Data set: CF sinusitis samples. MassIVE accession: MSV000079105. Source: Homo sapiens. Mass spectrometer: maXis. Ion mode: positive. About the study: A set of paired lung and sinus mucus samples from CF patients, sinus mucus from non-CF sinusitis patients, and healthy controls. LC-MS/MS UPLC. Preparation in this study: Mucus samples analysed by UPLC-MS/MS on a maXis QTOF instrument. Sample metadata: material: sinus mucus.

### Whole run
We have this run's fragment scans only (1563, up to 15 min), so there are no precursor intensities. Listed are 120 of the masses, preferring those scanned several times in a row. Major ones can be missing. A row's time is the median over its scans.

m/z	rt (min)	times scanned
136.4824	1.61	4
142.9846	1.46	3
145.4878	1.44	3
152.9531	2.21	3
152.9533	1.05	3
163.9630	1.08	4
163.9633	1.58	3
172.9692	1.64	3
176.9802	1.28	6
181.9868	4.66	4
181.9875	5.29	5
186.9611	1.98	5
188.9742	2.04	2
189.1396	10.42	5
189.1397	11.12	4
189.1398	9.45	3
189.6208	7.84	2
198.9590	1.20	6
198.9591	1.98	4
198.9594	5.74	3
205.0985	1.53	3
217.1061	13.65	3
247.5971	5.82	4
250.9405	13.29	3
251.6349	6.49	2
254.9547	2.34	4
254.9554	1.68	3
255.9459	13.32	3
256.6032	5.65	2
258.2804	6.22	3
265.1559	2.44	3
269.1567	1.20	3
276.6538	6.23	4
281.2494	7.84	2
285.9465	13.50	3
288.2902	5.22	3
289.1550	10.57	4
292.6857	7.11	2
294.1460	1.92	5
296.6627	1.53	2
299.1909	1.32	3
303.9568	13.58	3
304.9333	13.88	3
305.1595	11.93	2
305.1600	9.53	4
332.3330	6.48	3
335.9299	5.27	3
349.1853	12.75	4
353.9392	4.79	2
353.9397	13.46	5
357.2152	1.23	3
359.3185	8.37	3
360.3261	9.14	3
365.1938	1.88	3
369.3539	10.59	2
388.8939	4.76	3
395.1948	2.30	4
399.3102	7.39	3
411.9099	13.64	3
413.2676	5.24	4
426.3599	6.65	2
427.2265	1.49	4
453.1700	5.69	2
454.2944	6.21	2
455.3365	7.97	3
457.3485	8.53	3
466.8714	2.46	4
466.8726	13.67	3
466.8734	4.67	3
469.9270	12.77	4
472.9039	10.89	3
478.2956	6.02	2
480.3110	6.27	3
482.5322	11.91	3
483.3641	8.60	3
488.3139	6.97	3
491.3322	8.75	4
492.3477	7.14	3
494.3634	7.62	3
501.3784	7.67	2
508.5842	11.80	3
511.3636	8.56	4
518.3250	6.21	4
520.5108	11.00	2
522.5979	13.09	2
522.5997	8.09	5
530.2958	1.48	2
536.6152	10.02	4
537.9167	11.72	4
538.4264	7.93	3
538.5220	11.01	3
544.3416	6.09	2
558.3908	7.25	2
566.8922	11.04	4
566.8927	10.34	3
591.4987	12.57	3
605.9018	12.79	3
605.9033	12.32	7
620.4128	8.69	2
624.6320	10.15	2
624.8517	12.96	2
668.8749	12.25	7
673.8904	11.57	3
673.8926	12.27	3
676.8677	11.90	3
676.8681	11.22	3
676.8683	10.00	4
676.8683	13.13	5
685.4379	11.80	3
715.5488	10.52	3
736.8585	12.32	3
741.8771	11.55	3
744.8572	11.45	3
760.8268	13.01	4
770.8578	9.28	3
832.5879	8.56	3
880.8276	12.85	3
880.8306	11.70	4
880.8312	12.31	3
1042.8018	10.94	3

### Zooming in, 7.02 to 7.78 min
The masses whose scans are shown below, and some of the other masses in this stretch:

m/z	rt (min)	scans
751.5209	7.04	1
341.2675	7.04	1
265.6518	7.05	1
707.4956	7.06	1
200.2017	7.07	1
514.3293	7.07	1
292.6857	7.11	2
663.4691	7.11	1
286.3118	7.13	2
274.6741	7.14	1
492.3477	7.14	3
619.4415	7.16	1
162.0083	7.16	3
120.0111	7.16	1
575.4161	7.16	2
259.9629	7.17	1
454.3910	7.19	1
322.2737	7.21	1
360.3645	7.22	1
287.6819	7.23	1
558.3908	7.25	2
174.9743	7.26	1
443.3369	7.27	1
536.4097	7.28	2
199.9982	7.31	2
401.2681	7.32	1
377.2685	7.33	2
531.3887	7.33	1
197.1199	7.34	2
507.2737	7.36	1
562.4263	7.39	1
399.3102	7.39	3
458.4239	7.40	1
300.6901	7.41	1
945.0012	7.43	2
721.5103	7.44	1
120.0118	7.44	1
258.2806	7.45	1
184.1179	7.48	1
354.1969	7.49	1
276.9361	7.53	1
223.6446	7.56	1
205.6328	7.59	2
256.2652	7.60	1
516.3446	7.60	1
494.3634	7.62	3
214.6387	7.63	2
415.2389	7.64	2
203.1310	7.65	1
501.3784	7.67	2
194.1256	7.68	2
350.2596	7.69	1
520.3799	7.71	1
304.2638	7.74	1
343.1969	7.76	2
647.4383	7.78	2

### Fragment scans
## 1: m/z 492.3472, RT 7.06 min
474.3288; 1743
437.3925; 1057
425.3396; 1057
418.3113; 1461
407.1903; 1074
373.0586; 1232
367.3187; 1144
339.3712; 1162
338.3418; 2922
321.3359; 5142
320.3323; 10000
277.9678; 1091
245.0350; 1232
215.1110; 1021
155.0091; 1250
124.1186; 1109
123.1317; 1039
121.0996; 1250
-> Best ion formula, uncertain: C25H51NO6P+. A better scan would help confirm this.

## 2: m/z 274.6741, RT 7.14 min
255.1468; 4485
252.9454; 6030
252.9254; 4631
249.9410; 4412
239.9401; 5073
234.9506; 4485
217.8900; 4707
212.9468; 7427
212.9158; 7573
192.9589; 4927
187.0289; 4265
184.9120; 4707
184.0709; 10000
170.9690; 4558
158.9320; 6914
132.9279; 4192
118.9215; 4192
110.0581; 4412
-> Reads as inorganic or metal-containing ion. (p = 0.65)

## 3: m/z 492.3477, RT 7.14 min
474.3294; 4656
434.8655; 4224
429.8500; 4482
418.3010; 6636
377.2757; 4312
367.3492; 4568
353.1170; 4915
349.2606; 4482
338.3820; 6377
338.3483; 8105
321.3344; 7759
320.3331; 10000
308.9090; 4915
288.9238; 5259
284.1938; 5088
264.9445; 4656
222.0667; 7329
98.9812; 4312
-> Best ion formula, uncertain: C25H51NO6P+. A better scan would help confirm this. Some main peaks are unassigned, so the spectrum may be mixed.

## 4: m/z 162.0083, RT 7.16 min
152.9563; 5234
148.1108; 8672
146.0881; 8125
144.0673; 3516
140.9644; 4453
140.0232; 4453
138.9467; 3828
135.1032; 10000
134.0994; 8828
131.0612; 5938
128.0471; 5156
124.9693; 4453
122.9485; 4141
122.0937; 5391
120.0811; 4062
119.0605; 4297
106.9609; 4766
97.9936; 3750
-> Not annotated.

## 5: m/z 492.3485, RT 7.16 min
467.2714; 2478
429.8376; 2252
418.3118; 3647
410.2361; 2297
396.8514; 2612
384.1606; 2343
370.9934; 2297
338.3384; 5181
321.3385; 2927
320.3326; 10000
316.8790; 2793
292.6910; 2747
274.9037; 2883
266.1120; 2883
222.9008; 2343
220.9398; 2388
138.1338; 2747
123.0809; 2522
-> Best ion formula, uncertain: C25H51NO6P+. Some main peaks are unassigned, so the spectrum may be mixed.

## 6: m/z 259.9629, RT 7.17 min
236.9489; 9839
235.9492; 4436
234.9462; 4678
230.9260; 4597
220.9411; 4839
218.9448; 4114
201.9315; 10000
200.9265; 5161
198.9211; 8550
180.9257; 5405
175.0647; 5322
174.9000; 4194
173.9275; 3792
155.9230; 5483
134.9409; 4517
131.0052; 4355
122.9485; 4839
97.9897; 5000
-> Reads as inorganic or metal-containing ion. (p = 0.65)

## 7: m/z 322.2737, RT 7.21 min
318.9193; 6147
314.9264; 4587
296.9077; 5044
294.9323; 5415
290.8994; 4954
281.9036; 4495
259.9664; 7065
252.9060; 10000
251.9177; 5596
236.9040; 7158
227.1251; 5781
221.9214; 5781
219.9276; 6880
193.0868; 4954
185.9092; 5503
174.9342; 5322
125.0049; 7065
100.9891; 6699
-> The ion is C18H37NNaO2+. Another ion of the same compound would help confirm this. Some main peaks are unassigned, so the spectrum may be mixed.

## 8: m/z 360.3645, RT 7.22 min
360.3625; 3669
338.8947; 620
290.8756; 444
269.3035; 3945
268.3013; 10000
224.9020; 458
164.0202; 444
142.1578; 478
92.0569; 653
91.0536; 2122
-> Tentatively Cetalkonium, CCCCCCCCCCCCCCCC[N+](C)(C)Cc1ccccc1 or a related isomer (C25H46N, [M]+). A better scan would help confirm this. (p = 0.58).
Peak formulas, by exact mass: 360.3625 = precursor; 268.3013 = C18H38N+ loss of C7H8

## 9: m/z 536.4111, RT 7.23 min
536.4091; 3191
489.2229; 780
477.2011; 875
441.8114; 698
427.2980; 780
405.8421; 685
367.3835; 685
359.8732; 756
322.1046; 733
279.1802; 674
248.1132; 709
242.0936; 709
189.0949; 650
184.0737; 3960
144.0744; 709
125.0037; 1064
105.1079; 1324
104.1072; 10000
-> C28H59NO6P+; most likely C28H58NO6P as [M+H]+. No structure assigned. (p = 0.77).
Peak formulas, by exact mass: 536.4091 = precursor; 184.0737 = C5H15NO4P+; 104.1072 = C5H14NO+

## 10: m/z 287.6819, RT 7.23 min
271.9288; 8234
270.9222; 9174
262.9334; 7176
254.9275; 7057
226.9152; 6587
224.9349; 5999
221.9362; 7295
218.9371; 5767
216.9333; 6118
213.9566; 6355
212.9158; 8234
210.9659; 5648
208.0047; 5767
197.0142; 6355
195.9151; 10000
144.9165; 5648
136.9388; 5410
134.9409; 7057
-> Reads as inorganic or metal-containing ion. (p = 0.65)

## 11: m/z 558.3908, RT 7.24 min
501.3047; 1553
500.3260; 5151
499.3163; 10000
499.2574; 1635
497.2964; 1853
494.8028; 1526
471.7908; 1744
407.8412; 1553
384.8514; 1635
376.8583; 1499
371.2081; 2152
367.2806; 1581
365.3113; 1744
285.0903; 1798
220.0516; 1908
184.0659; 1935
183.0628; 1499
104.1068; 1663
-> Elutes with scan 9, and together they fit one molecule, C28H58NO6P, as [M+H]+ there and [M+Na]+ here. So this ion is probably C28H58NNaO6P+.

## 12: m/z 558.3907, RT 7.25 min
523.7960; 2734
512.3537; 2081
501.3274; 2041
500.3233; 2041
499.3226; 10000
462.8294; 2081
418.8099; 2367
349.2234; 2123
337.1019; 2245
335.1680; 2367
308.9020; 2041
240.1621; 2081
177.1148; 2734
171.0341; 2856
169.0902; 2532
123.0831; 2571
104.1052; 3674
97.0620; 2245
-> Comes out with scan 9, and together they fit one molecule, C28H58NO6P, as [M+H]+ there and [M+Na]+ here. That would make the ion C28H58NNaO6P+.

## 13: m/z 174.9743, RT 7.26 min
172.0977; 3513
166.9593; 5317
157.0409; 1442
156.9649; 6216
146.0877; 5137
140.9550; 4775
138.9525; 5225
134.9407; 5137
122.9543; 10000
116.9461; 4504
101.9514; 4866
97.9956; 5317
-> Reads as inorganic or metal-containing ion. (p = 0.65)

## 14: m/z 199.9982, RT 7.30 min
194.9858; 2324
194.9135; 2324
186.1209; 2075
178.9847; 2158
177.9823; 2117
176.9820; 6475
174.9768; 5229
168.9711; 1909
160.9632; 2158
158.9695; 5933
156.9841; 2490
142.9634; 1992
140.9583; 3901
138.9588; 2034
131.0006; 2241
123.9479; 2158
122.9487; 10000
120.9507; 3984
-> Reads as inorganic or metal-containing ion. (p = 0.80)

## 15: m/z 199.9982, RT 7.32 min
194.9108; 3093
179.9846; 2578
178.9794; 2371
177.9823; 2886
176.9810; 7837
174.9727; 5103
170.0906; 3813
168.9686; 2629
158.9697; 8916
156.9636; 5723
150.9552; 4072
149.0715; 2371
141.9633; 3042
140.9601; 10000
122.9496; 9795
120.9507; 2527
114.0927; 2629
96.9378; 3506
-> Reads as inorganic or metal-containing ion. (p = 0.80)

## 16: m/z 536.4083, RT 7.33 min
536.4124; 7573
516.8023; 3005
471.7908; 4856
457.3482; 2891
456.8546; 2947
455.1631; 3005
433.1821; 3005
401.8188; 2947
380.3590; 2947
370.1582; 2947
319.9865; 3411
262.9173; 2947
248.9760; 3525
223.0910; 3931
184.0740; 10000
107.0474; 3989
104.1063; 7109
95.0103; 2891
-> Best ion formula, uncertain: C28H59NO6P+. A better scan would help confirm this. Some main peaks are unassigned, so the spectrum may be mixed.

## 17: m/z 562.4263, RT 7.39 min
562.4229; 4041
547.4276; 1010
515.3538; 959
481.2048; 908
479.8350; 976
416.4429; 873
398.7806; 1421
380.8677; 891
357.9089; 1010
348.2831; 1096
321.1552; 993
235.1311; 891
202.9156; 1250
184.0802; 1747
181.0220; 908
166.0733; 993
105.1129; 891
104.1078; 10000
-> Best ion formula, uncertain: C30H61NO6P+. (p = 0.84).
Peak formulas, by exact mass: 562.4229 = precursor; 104.1078 = C5H14NO+

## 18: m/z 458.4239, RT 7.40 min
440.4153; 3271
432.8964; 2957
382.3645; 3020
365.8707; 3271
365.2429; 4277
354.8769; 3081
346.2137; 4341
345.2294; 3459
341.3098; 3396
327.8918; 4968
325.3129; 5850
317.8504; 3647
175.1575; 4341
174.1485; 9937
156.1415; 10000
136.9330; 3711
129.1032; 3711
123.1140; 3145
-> Best ion formula, uncertain: C27H56NO4+. Some main peaks are unassigned, so the spectrum may be mixed.

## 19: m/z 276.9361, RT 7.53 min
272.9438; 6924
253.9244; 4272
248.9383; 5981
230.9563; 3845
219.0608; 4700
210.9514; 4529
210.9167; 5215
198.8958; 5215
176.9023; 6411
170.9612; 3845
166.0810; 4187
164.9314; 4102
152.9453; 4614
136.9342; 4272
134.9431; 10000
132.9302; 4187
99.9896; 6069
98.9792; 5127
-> Reads as inorganic or metal-containing ion. (p = 0.65)

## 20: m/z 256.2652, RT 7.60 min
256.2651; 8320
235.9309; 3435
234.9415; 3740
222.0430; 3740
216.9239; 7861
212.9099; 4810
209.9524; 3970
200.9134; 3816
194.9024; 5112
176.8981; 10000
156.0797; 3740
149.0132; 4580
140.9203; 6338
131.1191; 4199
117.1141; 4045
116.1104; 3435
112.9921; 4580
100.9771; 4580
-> Best ion formula, uncertain: C16H34NO+. A better scan would help confirm this. Some main peaks are unassigned, so the spectrum may be mixed.

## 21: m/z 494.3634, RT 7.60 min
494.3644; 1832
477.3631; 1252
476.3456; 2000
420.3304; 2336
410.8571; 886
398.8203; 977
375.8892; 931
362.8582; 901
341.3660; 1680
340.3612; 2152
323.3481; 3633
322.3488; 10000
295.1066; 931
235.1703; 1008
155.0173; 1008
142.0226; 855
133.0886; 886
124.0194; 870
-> Tentatively the lipid LPE O-20:1 (C25H52NO6P, [M+H]+). (p = 0.61).
Peak formulas, by exact mass: 494.3644 = precursor; 322.3488 = C22H44N+; 235.1703 = C15H23O2+

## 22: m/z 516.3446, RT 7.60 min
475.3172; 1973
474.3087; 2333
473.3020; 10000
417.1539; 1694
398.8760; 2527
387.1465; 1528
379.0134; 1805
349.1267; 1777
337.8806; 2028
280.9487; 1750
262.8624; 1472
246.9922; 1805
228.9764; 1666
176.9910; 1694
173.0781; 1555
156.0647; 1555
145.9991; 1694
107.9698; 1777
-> Elutes with scan 21, and the two masses fit one molecule, C25H52NO6P, as [M+H]+ there and [M+Na]+ here. So this ion is probably C25H52NNaO6P+.

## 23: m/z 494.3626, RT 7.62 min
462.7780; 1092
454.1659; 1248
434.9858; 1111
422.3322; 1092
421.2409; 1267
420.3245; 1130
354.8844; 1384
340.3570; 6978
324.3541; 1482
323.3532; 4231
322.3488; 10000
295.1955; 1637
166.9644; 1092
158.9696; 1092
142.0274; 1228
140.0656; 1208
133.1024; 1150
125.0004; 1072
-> Best ion formula, uncertain: C25H53NO6P+.

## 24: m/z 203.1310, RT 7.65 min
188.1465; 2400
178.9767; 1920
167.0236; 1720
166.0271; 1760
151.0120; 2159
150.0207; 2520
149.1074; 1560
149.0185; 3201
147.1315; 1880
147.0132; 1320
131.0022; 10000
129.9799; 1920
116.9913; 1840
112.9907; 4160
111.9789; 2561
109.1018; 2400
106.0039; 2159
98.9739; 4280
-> No annotation.

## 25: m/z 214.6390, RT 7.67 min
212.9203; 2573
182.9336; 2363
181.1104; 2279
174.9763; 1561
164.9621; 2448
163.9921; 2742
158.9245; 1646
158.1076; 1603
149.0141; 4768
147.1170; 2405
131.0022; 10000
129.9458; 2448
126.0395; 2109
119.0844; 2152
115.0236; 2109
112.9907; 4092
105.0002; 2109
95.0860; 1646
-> Not annotated.

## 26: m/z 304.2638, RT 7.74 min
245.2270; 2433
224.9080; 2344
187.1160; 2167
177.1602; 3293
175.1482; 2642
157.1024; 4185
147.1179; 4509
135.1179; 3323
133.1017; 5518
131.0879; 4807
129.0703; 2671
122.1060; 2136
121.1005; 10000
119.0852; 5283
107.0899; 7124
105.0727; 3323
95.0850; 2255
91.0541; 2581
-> Best ion formula, uncertain: C18H35NNaO+. Another ion of the same compound would help confirm this. Some main peaks are unassigned, so the spectrum may be mixed.

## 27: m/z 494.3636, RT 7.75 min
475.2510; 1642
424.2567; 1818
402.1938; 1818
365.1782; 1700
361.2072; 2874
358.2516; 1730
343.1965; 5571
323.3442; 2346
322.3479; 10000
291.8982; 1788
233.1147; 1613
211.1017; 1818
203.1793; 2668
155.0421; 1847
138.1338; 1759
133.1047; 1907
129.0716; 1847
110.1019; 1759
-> Best ion formula, uncertain: C25H53NO6P+. A better scan would help confirm this. Some main peaks are unassigned, so the spectrum may be mixed.

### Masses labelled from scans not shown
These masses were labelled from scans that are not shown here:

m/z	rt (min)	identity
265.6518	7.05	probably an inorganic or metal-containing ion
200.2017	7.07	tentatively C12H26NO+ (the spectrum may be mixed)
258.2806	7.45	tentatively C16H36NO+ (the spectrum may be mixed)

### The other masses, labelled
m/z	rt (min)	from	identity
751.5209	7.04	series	probably a PEG-type polymer or detergent, in a series 44.026 Da apart in neutral mass
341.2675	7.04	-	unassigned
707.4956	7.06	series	probably a PEG-type polymer or detergent, in a series 44.026 Da apart in neutral mass
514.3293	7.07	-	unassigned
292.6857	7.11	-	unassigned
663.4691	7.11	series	probably a PEG-type polymer or detergent, in a series 44.026 Da apart in neutral mass
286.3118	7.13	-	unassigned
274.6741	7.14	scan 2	probably an inorganic or metal-containing ion
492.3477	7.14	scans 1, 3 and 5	tentatively C25H51NO6P+
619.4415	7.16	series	probably a PEG-type polymer or detergent, in a series 44.026 Da apart in neutral mass
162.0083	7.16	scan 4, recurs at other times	unassigned (perhaps background, or a peak's tail)
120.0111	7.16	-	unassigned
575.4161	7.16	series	probably a PEG-type polymer or detergent, in a series 44.026 Da apart in neutral mass
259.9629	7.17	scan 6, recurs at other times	probably an inorganic or metal-containing ion (perhaps background, or a peak's tail)
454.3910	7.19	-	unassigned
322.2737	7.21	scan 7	probably C18H37NNaO2+ (the spectrum may be mixed)
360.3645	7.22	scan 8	tentatively Cetalkonium or an isomer, C25H46N [M]+, usually a lab contaminant
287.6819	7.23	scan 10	probably an inorganic or metal-containing ion
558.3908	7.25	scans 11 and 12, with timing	probably [M+Na]+ of the molecule that gives 536.4097 (C28H58NO6P)
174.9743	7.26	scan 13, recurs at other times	probably an inorganic or metal-containing ion (perhaps background, or a peak's tail)
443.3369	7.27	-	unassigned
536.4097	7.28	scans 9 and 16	probably C28H58NO6P [M+H]+
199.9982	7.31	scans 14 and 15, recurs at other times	probably an inorganic or metal-containing ion (perhaps background, or a peak's tail)
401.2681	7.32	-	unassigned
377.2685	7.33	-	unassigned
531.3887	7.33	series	probably a PEG-type polymer or detergent, in a series 44.026 Da apart in neutral mass
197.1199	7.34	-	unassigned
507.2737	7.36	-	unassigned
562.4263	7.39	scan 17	tentatively C30H61NO6P+
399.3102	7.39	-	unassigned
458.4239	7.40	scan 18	tentatively C27H56NO4+ (the spectrum may be mixed)
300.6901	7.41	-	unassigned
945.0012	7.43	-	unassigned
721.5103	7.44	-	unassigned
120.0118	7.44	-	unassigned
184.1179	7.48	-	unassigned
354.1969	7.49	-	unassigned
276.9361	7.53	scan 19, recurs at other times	probably an inorganic or metal-containing ion (perhaps background, or a peak's tail)
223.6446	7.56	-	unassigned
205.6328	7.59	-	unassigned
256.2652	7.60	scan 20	tentatively C16H34NO+ (the spectrum may be mixed)
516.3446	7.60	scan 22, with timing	probably [M+Na]+ of the molecule that gives 494.3634 (tentatively LPE O-20:1)
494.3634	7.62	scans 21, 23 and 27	tentatively LPE O-20:1, C25H52NO6P [M+H]+
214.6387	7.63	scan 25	unassigned
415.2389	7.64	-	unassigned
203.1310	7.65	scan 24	unassigned
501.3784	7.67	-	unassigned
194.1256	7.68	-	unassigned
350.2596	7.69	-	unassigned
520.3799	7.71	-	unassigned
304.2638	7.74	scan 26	tentatively C18H35NNaO+ (the spectrum may be mixed)
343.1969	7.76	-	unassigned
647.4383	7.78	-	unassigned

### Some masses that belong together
- At 7.28 min, 2 masses probably come from one molecule, C28H58NO6P: 536.4097 [M+H]+ and 558.3908 [M+Na]+.
- At 7.62 min, 2 masses probably come from one molecule, tentatively LPE O-20:1 (C25H52NO6P): 494.3634 [M+H]+ and 516.3446 [M+Na]+.